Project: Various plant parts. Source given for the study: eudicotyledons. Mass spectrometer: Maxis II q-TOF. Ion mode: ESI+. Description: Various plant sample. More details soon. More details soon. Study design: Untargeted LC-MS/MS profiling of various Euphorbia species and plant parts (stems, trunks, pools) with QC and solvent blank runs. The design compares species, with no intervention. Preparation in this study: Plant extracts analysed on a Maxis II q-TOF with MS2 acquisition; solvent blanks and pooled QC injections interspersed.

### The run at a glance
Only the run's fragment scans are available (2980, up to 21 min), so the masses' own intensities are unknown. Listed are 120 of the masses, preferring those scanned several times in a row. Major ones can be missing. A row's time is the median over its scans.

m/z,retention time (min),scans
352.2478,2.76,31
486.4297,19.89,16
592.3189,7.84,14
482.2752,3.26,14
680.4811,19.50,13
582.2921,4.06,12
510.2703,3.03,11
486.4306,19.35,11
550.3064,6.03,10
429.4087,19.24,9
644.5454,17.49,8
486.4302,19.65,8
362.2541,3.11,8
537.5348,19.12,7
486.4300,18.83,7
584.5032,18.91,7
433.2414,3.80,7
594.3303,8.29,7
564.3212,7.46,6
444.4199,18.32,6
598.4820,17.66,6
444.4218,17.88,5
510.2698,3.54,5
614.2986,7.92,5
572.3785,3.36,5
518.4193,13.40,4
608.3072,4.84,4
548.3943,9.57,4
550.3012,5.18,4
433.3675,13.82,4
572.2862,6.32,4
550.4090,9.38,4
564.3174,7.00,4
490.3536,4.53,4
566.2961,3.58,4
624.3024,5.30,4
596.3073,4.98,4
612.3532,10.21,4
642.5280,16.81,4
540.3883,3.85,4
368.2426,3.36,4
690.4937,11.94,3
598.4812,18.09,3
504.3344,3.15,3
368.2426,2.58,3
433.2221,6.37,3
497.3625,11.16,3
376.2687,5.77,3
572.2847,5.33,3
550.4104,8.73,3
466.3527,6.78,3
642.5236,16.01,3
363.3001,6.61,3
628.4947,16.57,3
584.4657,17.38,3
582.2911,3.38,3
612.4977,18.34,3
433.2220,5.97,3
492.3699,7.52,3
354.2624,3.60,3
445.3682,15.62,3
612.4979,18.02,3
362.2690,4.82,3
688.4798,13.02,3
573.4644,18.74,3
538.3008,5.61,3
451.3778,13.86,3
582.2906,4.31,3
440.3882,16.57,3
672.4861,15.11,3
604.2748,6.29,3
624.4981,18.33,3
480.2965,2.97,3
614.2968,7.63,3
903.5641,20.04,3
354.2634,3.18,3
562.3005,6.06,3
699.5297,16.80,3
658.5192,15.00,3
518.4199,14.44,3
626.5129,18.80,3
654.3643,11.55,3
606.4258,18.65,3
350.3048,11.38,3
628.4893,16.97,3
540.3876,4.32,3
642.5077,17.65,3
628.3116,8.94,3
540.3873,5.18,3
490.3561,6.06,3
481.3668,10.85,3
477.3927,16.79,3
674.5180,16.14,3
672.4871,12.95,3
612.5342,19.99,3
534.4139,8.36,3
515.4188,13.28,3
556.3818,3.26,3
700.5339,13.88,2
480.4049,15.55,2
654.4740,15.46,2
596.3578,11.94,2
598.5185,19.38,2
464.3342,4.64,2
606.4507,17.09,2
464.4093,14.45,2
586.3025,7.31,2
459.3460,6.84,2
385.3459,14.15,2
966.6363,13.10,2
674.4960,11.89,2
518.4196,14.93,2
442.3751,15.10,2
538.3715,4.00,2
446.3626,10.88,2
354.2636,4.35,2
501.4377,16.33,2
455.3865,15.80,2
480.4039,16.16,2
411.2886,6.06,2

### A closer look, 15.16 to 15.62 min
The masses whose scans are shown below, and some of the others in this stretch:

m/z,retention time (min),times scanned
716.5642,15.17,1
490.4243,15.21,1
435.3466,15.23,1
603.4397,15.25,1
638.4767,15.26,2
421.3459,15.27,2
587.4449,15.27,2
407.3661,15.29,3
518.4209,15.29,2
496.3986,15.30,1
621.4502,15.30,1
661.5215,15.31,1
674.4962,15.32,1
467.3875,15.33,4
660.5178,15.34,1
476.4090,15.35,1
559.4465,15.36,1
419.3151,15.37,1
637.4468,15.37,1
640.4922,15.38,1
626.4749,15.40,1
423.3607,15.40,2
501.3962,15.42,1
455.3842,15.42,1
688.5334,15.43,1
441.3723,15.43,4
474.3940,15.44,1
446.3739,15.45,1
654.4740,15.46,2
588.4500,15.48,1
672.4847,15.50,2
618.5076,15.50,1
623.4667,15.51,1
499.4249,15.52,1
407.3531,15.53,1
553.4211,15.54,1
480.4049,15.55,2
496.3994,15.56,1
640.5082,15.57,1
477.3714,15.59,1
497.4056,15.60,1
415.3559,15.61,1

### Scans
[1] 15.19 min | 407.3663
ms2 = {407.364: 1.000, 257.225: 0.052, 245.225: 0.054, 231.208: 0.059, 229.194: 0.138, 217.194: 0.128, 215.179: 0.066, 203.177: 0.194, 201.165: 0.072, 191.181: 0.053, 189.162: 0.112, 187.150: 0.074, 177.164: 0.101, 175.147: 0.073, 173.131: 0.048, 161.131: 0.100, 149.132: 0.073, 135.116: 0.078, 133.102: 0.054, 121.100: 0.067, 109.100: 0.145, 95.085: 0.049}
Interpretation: Composition C30H47+; not identified further.
Candidates for C30H50O2 [M+H-2H2O]+, with the chance of each:
Betulin, C=C(C)C1CCC2(CO)CCC3(C)C(CCC4C5(C)CCC(O)C(C)(C)C5CCC43C)C12: 0.13
none of these: 0.87
Fragment ions:
407.364: precursor
257.225: C19H29+
245.225: C18H29+
231.208: C17H27+
229.194: C17H25+
217.194: C16H25+
215.179: C16H23+
201.165: C15H21+
187.150: C14H19+
177.164: C13H21+
175.147: C13H19+
173.131: C13H17+
133.102: C10H13+
109.100: C8H13+
95.085: C7H11+

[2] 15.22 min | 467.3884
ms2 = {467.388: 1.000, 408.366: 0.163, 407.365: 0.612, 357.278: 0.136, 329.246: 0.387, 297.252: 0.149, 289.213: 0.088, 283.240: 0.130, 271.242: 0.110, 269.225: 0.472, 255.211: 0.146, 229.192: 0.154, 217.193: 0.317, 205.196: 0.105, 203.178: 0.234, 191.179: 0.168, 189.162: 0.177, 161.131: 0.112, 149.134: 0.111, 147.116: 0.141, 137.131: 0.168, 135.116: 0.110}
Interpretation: Composition C32H51O2+; not identified further.
Fragment ions:
467.388: precursor
407.365: C30H47+ (C2H4O2 lost)
357.278: C24H37O2+
329.246: C22H33O2+
289.213: C19H29O2+
283.240: C21H31+
271.242: C20H31+
269.225: C20H29+
255.211: C19H27+
229.192: C17H25+
217.193: C16H25+
205.196: C15H25+
147.116: C11H15+
137.131: C10H17+

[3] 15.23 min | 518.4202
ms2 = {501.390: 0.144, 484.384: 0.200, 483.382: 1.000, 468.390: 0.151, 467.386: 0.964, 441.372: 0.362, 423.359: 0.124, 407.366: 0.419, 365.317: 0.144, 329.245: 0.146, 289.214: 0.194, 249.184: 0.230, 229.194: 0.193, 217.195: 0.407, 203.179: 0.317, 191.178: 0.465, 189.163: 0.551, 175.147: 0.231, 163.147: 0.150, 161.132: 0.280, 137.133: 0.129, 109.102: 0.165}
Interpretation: Ion C32H56NO4+, likely [M+NH4]+ of C32H52O4; structure open.
Fragment ions:
501.390: C32H53O4+ (NH3 lost)
483.382: C32H51O3+ (H2O + NH3 lost)
441.372: C30H49O2+ (C2H7NO2 lost)
423.359: C30H47O+
407.366: C30H47+
329.245: C22H33O2+
289.214: C19H29O2+
249.184: C16H25O2+
229.194: C17H25+
217.195: C16H25+
175.147: C13H19+
137.133: C10H17+
109.102: C8H13+

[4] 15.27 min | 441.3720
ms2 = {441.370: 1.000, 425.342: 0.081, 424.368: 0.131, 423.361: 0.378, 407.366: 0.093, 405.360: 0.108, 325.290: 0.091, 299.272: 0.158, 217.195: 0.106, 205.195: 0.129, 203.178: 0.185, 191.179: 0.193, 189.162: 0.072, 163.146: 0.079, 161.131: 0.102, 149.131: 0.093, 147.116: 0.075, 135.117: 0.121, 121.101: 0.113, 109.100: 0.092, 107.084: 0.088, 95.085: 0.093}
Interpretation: Composition C30H49O2+; not identified further.
Fragment ions:
441.370: precursor
425.342: C29H45O2+ (CH4 lost)
423.361: C30H47O+ (H2O lost)
325.290: C24H37+
299.272: C22H35+
217.195: C16H25+
205.195: C15H25+
147.116: C11H15+
109.100: C8H13+
107.084: C8H11+
95.085: C7H11+

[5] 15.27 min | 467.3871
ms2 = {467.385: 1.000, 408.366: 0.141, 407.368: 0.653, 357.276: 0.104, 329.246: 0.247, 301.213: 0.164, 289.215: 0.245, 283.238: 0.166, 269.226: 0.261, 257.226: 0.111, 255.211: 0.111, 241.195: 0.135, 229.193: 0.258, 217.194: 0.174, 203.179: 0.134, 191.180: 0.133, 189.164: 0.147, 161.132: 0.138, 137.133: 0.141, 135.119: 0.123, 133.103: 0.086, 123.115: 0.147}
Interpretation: Composition C32H51O2+; not identified further.
Fragment ions:
467.385: precursor
407.368: C30H47+ (C2H4O2 lost)
357.276: C24H37O2+
329.246: C22H33O2+
301.213: C20H29O2+
289.215: C19H29O2+
269.226: C20H29+
257.226: C19H29+
255.211: C19H27+
241.195: C18H25+
229.193: C17H25+
217.194: C16H25+
137.133: C10H17+

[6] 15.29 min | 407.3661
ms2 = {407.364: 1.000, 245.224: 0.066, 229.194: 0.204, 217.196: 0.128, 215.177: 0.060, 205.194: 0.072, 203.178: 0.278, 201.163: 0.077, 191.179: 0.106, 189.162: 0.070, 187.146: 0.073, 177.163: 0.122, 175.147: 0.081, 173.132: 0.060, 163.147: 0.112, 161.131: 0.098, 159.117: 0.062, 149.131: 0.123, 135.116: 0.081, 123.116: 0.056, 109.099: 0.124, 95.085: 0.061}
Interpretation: Composition C30H47+; not identified further.
Candidates for C30H50O2 [M+H-2H2O]+, with the chance of each:
Betulin, C=C(C)C1CCC2(CO)CCC3(C)C(CCC4C5(C)CCC(O)C(C)(C)C5CCC43C)C12: 0.13
none of these: 0.87
Fragment ions:
407.364: precursor
245.224: C18H29+
229.194: C17H25+
217.196: C16H25+
215.177: C16H23+
205.194: C15H25+
201.163: C15H21+
187.146: C14H19+
177.163: C13H21+
175.147: C13H19+
173.132: C13H17+
159.117: C12H15+
109.099: C8H13+
95.085: C7H11+

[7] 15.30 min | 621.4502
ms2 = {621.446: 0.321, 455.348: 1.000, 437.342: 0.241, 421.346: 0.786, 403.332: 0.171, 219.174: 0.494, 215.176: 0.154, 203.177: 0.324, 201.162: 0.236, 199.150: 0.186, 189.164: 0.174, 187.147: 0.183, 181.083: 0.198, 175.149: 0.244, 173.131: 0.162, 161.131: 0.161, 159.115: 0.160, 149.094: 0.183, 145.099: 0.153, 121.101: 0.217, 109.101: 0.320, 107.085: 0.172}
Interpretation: Tentative composition C40H61O5+.
Fragment ions:
621.446: precursor
455.348: C30H47O3+
437.342: C30H45O2+
421.346: C30H45O+
403.332: C30H43+
219.174: C15H23O+
201.162: C15H21+
199.150: C15H19+
187.147: C14H19+
175.149: C13H19+
173.131: C13H17+
159.115: C12H15+
149.094: C10H13O+
145.099: C11H13+
109.101: C8H13+
107.085: C8H11+

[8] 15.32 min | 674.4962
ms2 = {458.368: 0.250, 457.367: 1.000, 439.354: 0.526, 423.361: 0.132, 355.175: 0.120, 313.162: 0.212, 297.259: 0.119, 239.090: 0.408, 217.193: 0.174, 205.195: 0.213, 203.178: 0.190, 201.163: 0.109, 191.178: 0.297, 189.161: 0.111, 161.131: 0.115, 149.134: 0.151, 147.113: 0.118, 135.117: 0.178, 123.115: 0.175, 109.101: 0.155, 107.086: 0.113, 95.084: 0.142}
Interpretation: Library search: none. No formula scored well. Small ions: 107.086 C8H11+.

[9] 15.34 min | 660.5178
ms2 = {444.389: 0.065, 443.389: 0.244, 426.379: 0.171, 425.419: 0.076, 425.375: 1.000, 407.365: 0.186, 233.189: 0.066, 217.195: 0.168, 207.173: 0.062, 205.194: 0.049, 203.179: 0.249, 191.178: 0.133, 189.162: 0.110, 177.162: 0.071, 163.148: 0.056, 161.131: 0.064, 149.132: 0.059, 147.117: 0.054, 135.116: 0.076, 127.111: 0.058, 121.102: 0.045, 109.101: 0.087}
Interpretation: Tentative composition C40H70NO6+.
Fragment ions:
443.389: C30H51O2+
425.375: C30H49O+
407.365: C30H47+
233.189: C16H25O+
217.195: C16H25+
207.173: C14H23O+
205.194: C15H25+
177.162: C13H21+
147.117: C11H15+
127.111: C8H15O+
109.101: C8H13+

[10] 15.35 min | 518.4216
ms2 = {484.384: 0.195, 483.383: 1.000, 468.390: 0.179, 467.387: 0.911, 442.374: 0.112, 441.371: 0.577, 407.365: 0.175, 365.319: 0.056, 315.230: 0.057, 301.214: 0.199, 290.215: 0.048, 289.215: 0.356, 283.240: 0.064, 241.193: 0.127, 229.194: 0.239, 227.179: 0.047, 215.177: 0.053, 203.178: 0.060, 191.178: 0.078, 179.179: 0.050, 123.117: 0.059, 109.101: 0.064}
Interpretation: Ion C32H56NO4+, likely [M+NH4]+ of C32H52O4; structure open.
Fragment ions:
483.383: C32H51O3+ (H2O + NH3 lost)
441.371: C30H49O2+ (C2H7NO2 lost)
407.365: C30H47+
315.230: C21H31O2+
301.214: C20H29O2+
289.215: C19H29O2+
283.240: C21H31+
241.193: C18H25+
229.194: C17H25+
227.179: C17H23+
215.177: C16H23+
179.179: C13H23+
109.101: C8H13+

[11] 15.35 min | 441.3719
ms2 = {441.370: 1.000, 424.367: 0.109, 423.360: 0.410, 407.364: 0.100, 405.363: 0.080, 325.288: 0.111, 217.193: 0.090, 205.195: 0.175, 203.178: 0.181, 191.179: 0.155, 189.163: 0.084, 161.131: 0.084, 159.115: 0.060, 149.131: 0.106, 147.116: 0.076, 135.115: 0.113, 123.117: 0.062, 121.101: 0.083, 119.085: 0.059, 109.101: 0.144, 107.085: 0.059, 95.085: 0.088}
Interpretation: Composition C30H49O2+; not identified further.
Fragment ions:
441.370: precursor
423.360: C30H47O+ (H2O lost)
325.288: C24H37+
217.193: C16H25+
205.195: C15H25+
159.115: C12H15+
147.116: C11H15+
119.085: C9H11+
109.101: C8H13+
107.085: C8H11+
95.085: C7H11+

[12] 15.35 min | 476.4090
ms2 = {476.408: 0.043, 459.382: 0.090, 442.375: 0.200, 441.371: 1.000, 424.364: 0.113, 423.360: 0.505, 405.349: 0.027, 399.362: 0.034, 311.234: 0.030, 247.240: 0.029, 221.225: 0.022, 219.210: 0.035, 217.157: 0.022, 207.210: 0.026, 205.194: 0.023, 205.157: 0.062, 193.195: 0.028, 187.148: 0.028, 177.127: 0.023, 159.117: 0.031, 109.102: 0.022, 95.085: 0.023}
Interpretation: Ion C30H54NO3+, likely [M+NH4]+ of C30H50O3; structure open.
Fragment ions:
476.408: precursor
459.382: C30H51O3+ (NH3 lost)
441.371: C30H49O2+ (H2O + NH3 lost)
423.360: C30H47O+ (2 H2O + NH3 lost)
205.157: C14H21O+

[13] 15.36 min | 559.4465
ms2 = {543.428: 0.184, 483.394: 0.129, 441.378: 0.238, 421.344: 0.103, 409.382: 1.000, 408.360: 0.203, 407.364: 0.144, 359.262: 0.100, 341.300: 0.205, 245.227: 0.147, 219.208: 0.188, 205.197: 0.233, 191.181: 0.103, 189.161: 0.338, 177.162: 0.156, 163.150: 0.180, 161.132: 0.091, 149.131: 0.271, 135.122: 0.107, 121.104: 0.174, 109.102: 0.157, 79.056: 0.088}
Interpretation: Tentative composition C34H59N2O4+. This ion alone may not settle the call.
Fragment ions:
483.394: C31H51N2O2+ (C3H8O2 lost)
421.344: C25H45N2O3+
408.360: C29H46N+
341.300: C21H41O3+
245.227: C18H29+
205.197: C15H25+
177.162: C13H21+
109.102: C8H13+
79.056: C6H7+

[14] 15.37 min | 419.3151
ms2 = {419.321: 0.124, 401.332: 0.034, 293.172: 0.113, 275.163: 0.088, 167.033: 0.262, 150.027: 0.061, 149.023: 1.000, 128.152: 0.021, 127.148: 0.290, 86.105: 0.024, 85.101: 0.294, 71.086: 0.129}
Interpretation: [M+H]+ of C26H42O4; a weak lead is Diisononyl phthalate, CC(C)CCCCCCOC(=O)c1ccccc1C(=O)OCCCCCCC(C)C or something close to it. Likely class: Benzene and substituted derivatives.
Fragment ions:
293.172: C17H25O4+
275.163: C17H23O3+
167.033: C8H7O4+
149.023: C8H5O3+
127.148: C9H19+
85.101: C6H13+
71.086: C5H11+

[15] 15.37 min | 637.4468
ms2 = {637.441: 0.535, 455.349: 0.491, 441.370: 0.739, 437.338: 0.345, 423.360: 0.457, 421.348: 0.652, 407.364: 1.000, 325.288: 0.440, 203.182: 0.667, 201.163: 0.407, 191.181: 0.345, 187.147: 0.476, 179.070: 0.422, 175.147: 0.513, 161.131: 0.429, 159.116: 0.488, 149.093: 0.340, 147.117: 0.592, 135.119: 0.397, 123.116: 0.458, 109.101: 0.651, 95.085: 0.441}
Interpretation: Tentative composition C40H61O6+.
Fragment ions:
637.441: precursor
455.349: C30H47O3+
441.370: C30H49O2+
437.338: C30H45O2+
423.360: C30H47O+
407.364: C30H47+
325.288: C24H37+
201.163: C15H21+
187.147: C14H19+
179.070: C10H11O3+
175.147: C13H19+
159.116: C12H15+
147.117: C11H15+
109.101: C8H13+
95.085: C7H11+

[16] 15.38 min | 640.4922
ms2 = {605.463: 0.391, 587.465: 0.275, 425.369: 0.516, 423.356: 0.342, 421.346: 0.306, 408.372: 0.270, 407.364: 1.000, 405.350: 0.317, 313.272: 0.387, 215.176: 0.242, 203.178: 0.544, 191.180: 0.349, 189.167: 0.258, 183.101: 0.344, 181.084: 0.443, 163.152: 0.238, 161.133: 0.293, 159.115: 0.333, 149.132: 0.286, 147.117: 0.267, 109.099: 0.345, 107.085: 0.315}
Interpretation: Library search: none. No formula scored well.

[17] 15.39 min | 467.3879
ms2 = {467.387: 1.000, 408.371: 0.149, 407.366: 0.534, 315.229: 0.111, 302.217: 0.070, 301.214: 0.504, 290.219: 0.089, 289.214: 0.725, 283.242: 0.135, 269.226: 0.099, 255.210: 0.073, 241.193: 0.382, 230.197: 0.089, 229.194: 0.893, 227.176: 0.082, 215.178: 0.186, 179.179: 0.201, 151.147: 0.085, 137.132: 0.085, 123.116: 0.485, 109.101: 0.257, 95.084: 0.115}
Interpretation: Composition C32H51O2+; not identified further. A better scan would help confirm this.
Fragment ions:
467.387: precursor
407.366: C30H47+ (C2H4O2 lost)
315.229: C21H31O2+
301.214: C20H29O2+
289.214: C19H29O2+
283.242: C21H31+
269.226: C20H29+
255.210: C19H27+
241.193: C18H25+
229.194: C17H25+
227.176: C17H23+
215.178: C16H23+
179.179: C13H23+
151.147: C11H19+
137.132: C10H17+
109.101: C8H13+
95.084: C7H11+

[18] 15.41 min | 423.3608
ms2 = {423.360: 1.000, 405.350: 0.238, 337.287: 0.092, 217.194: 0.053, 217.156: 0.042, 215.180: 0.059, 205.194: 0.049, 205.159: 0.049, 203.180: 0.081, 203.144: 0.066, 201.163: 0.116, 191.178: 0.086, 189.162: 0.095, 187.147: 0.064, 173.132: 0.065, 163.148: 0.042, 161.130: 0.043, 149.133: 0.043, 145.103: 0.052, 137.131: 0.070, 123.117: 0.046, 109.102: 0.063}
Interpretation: Composition C30H47O+; not identified further.
Fragment ions:
423.360: precursor
405.350: C30H45+ (H2O lost)
337.287: C25H37+ (C5H10O lost)
217.194: C16H25+
215.180: C16H23+
205.194: C15H25+
205.159: C14H21O+
203.144: C14H19O+
201.163: C15H21+
187.147: C14H19+
173.132: C13H17+
145.103: C11H13+
137.131: C10H17+
109.102: C8H13+

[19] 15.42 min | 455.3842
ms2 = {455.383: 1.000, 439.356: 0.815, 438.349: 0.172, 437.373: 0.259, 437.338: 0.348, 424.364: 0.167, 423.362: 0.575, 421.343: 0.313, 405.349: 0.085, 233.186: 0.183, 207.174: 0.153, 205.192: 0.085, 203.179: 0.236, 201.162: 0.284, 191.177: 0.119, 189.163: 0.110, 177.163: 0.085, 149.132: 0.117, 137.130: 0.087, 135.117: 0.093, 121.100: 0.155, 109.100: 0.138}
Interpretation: Tentative composition C31H51O2+. A better scan would help confirm this.
Fragment ions:
455.383: precursor
439.356: C30H47O2+ (CH4 lost)
437.373: C31H49O+ (H2O lost)
423.362: C30H47O+ (CH4O lost)
421.343: C30H45O+
405.349: C30H45+
207.174: C14H23O+
205.192: C15H25+
201.162: C15H21+
177.163: C13H21+
137.130: C10H17+
109.100: C8H13+

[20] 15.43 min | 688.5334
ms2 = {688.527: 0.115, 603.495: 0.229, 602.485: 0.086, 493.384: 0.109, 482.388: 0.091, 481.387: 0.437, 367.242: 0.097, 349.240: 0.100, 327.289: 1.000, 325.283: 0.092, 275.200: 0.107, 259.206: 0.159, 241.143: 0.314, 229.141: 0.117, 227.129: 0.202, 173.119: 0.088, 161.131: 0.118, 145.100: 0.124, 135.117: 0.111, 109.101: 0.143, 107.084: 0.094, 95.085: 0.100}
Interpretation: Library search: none. Candidate ion formulas, none certain: C38H74NO9+ 0.48.

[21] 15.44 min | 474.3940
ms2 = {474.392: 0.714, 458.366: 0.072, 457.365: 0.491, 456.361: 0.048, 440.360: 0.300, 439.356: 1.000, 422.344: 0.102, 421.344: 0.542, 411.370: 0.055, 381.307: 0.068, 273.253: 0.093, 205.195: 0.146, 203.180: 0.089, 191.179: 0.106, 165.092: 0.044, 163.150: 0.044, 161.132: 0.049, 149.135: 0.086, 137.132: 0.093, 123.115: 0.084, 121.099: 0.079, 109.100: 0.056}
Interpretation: Composition C30H52NO3+; not identified further.
Fragment ions:
474.392: precursor
457.365: C30H49O3+ (NH3 lost)
439.356: C30H47O2+ (H2O + NH3 lost)
422.344: C29H44NO+
421.344: C30H45O+ (2 H2O + NH3 lost)
205.195: C15H25+
165.092: C10H13O2+
137.132: C10H17+
109.100: C8H13+

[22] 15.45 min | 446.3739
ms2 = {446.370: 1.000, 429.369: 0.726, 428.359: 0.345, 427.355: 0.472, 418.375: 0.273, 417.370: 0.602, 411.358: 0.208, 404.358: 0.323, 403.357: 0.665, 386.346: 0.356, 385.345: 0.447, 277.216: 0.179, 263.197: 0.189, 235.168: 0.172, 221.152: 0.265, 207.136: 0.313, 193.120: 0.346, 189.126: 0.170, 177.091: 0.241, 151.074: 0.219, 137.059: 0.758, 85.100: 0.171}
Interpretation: Tentative composition C29H49O3+. The selected precursor is its M+1 isotope peak.

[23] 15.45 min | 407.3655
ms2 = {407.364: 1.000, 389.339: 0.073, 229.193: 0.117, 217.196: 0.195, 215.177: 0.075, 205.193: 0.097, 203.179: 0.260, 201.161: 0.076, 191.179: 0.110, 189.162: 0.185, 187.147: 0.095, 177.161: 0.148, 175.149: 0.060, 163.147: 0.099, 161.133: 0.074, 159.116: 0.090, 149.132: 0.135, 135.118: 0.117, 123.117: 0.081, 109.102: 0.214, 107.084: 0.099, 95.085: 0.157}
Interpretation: Composition C30H47+; not identified further.
Candidates for C30H50O2 [M+H-2H2O]+, with the chance of each:
Betulin, C=C(C)C1CCC2(CO)CCC3(C)C(CCC4C5(C)CCC(O)C(C)(C)C5CCC43C)C12: 0.13
none of these: 0.87
Fragment ions:
407.364: precursor
229.193: C17H25+
217.196: C16H25+
215.177: C16H23+
205.193: C15H25+
187.147: C14H19+
177.161: C13H21+
175.149: C13H19+
159.116: C12H15+
109.102: C8H13+
107.084: C8H11+
95.085: C7H11+

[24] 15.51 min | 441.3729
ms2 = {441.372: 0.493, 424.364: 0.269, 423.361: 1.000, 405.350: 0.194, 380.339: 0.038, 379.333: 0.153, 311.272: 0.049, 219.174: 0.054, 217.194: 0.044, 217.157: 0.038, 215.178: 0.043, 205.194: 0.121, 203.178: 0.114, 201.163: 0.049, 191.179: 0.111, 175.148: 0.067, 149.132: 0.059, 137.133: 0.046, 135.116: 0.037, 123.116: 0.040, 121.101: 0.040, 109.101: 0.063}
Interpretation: Composition C30H49O2+; not identified further.
Fragment ions:
441.372: precursor
423.361: C30H47O+ (H2O lost)
405.350: C30H45+ (2 H2O lost)
379.333: C28H43+ (C2H6O2 lost)
311.272: C23H35+
219.174: C15H23O+
217.194: C16H25+
215.178: C16H23+
205.194: C15H25+
201.163: C15H21+
175.148: C13H19+
137.133: C10H17+
109.101: C8H13+

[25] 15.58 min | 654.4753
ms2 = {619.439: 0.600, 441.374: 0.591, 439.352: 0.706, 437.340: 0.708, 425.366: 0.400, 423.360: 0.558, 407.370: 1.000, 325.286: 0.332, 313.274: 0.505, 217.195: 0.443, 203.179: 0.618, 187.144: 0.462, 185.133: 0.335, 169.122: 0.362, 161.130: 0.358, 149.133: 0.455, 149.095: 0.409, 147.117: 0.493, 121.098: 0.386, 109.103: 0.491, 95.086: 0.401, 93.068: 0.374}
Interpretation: Tentative composition C40H64NO6+. This ion alone may not settle the call.
Fragment ions:
619.439: C40H59O5+ (H2O + NH3 lost)
441.374: C30H49O2+
439.352: C30H47O2+
437.340: C30H45O2+
423.360: C30H47O+
407.370: C30H47+
325.286: C24H37+
313.274: C19H37O3+
217.195: C16H25+
185.133: C14H17+
169.122: C10H17O2+
149.095: C10H13O+
147.117: C11H15+
95.086: C7H11+
93.068: C7H9+

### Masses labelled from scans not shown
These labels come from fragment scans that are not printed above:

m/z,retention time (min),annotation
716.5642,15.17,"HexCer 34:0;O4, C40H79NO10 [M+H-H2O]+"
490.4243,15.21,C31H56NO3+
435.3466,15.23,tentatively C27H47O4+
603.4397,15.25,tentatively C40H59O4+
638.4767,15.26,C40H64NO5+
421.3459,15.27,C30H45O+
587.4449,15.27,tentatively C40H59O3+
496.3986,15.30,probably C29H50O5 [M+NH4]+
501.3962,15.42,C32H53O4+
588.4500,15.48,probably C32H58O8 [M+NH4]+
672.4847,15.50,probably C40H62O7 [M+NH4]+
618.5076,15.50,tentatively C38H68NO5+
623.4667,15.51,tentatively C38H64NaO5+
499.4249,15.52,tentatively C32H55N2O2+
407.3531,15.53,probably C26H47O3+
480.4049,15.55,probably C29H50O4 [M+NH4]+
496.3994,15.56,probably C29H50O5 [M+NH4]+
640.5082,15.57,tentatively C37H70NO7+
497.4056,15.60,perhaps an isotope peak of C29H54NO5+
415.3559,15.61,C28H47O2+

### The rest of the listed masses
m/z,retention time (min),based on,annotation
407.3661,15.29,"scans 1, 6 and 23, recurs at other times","C30H47+ (perhaps background, or a peak's tail)"
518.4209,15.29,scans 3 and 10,probably C32H52O4 [M+NH4]+
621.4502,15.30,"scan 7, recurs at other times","tentatively C40H61O5+ (perhaps background, or a peak's tail)"
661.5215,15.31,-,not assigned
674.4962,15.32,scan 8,not assigned
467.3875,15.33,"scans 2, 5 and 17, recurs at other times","C32H51O2+ (perhaps background, or a peak's tail)"
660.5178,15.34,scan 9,tentatively C40H70NO6+
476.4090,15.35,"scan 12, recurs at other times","probably C30H50O3 [M+NH4]+ (perhaps background, or a peak's tail)"
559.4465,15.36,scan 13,tentatively C34H59N2O4+
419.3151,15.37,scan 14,"tentatively Diisononyl phthalate or an isomer, C26H42O4 [M+H]+, usually a lab contaminant"
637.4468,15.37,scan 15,tentatively C40H61O6+
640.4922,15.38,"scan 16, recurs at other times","not assigned (perhaps background, or a peak's tail)"
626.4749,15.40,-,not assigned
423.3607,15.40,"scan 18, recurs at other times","C30H47O+ (perhaps background, or a peak's tail)"
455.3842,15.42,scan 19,tentatively C31H51O2+
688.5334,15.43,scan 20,not assigned
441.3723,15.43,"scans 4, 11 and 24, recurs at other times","C30H49O2+ (perhaps background, or a peak's tail)"
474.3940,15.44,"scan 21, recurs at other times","C30H52NO3+ (perhaps background, or a peak's tail)"
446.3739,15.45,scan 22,perhaps an isotope peak of C29H49O3+
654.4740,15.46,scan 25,tentatively C40H64NO6+
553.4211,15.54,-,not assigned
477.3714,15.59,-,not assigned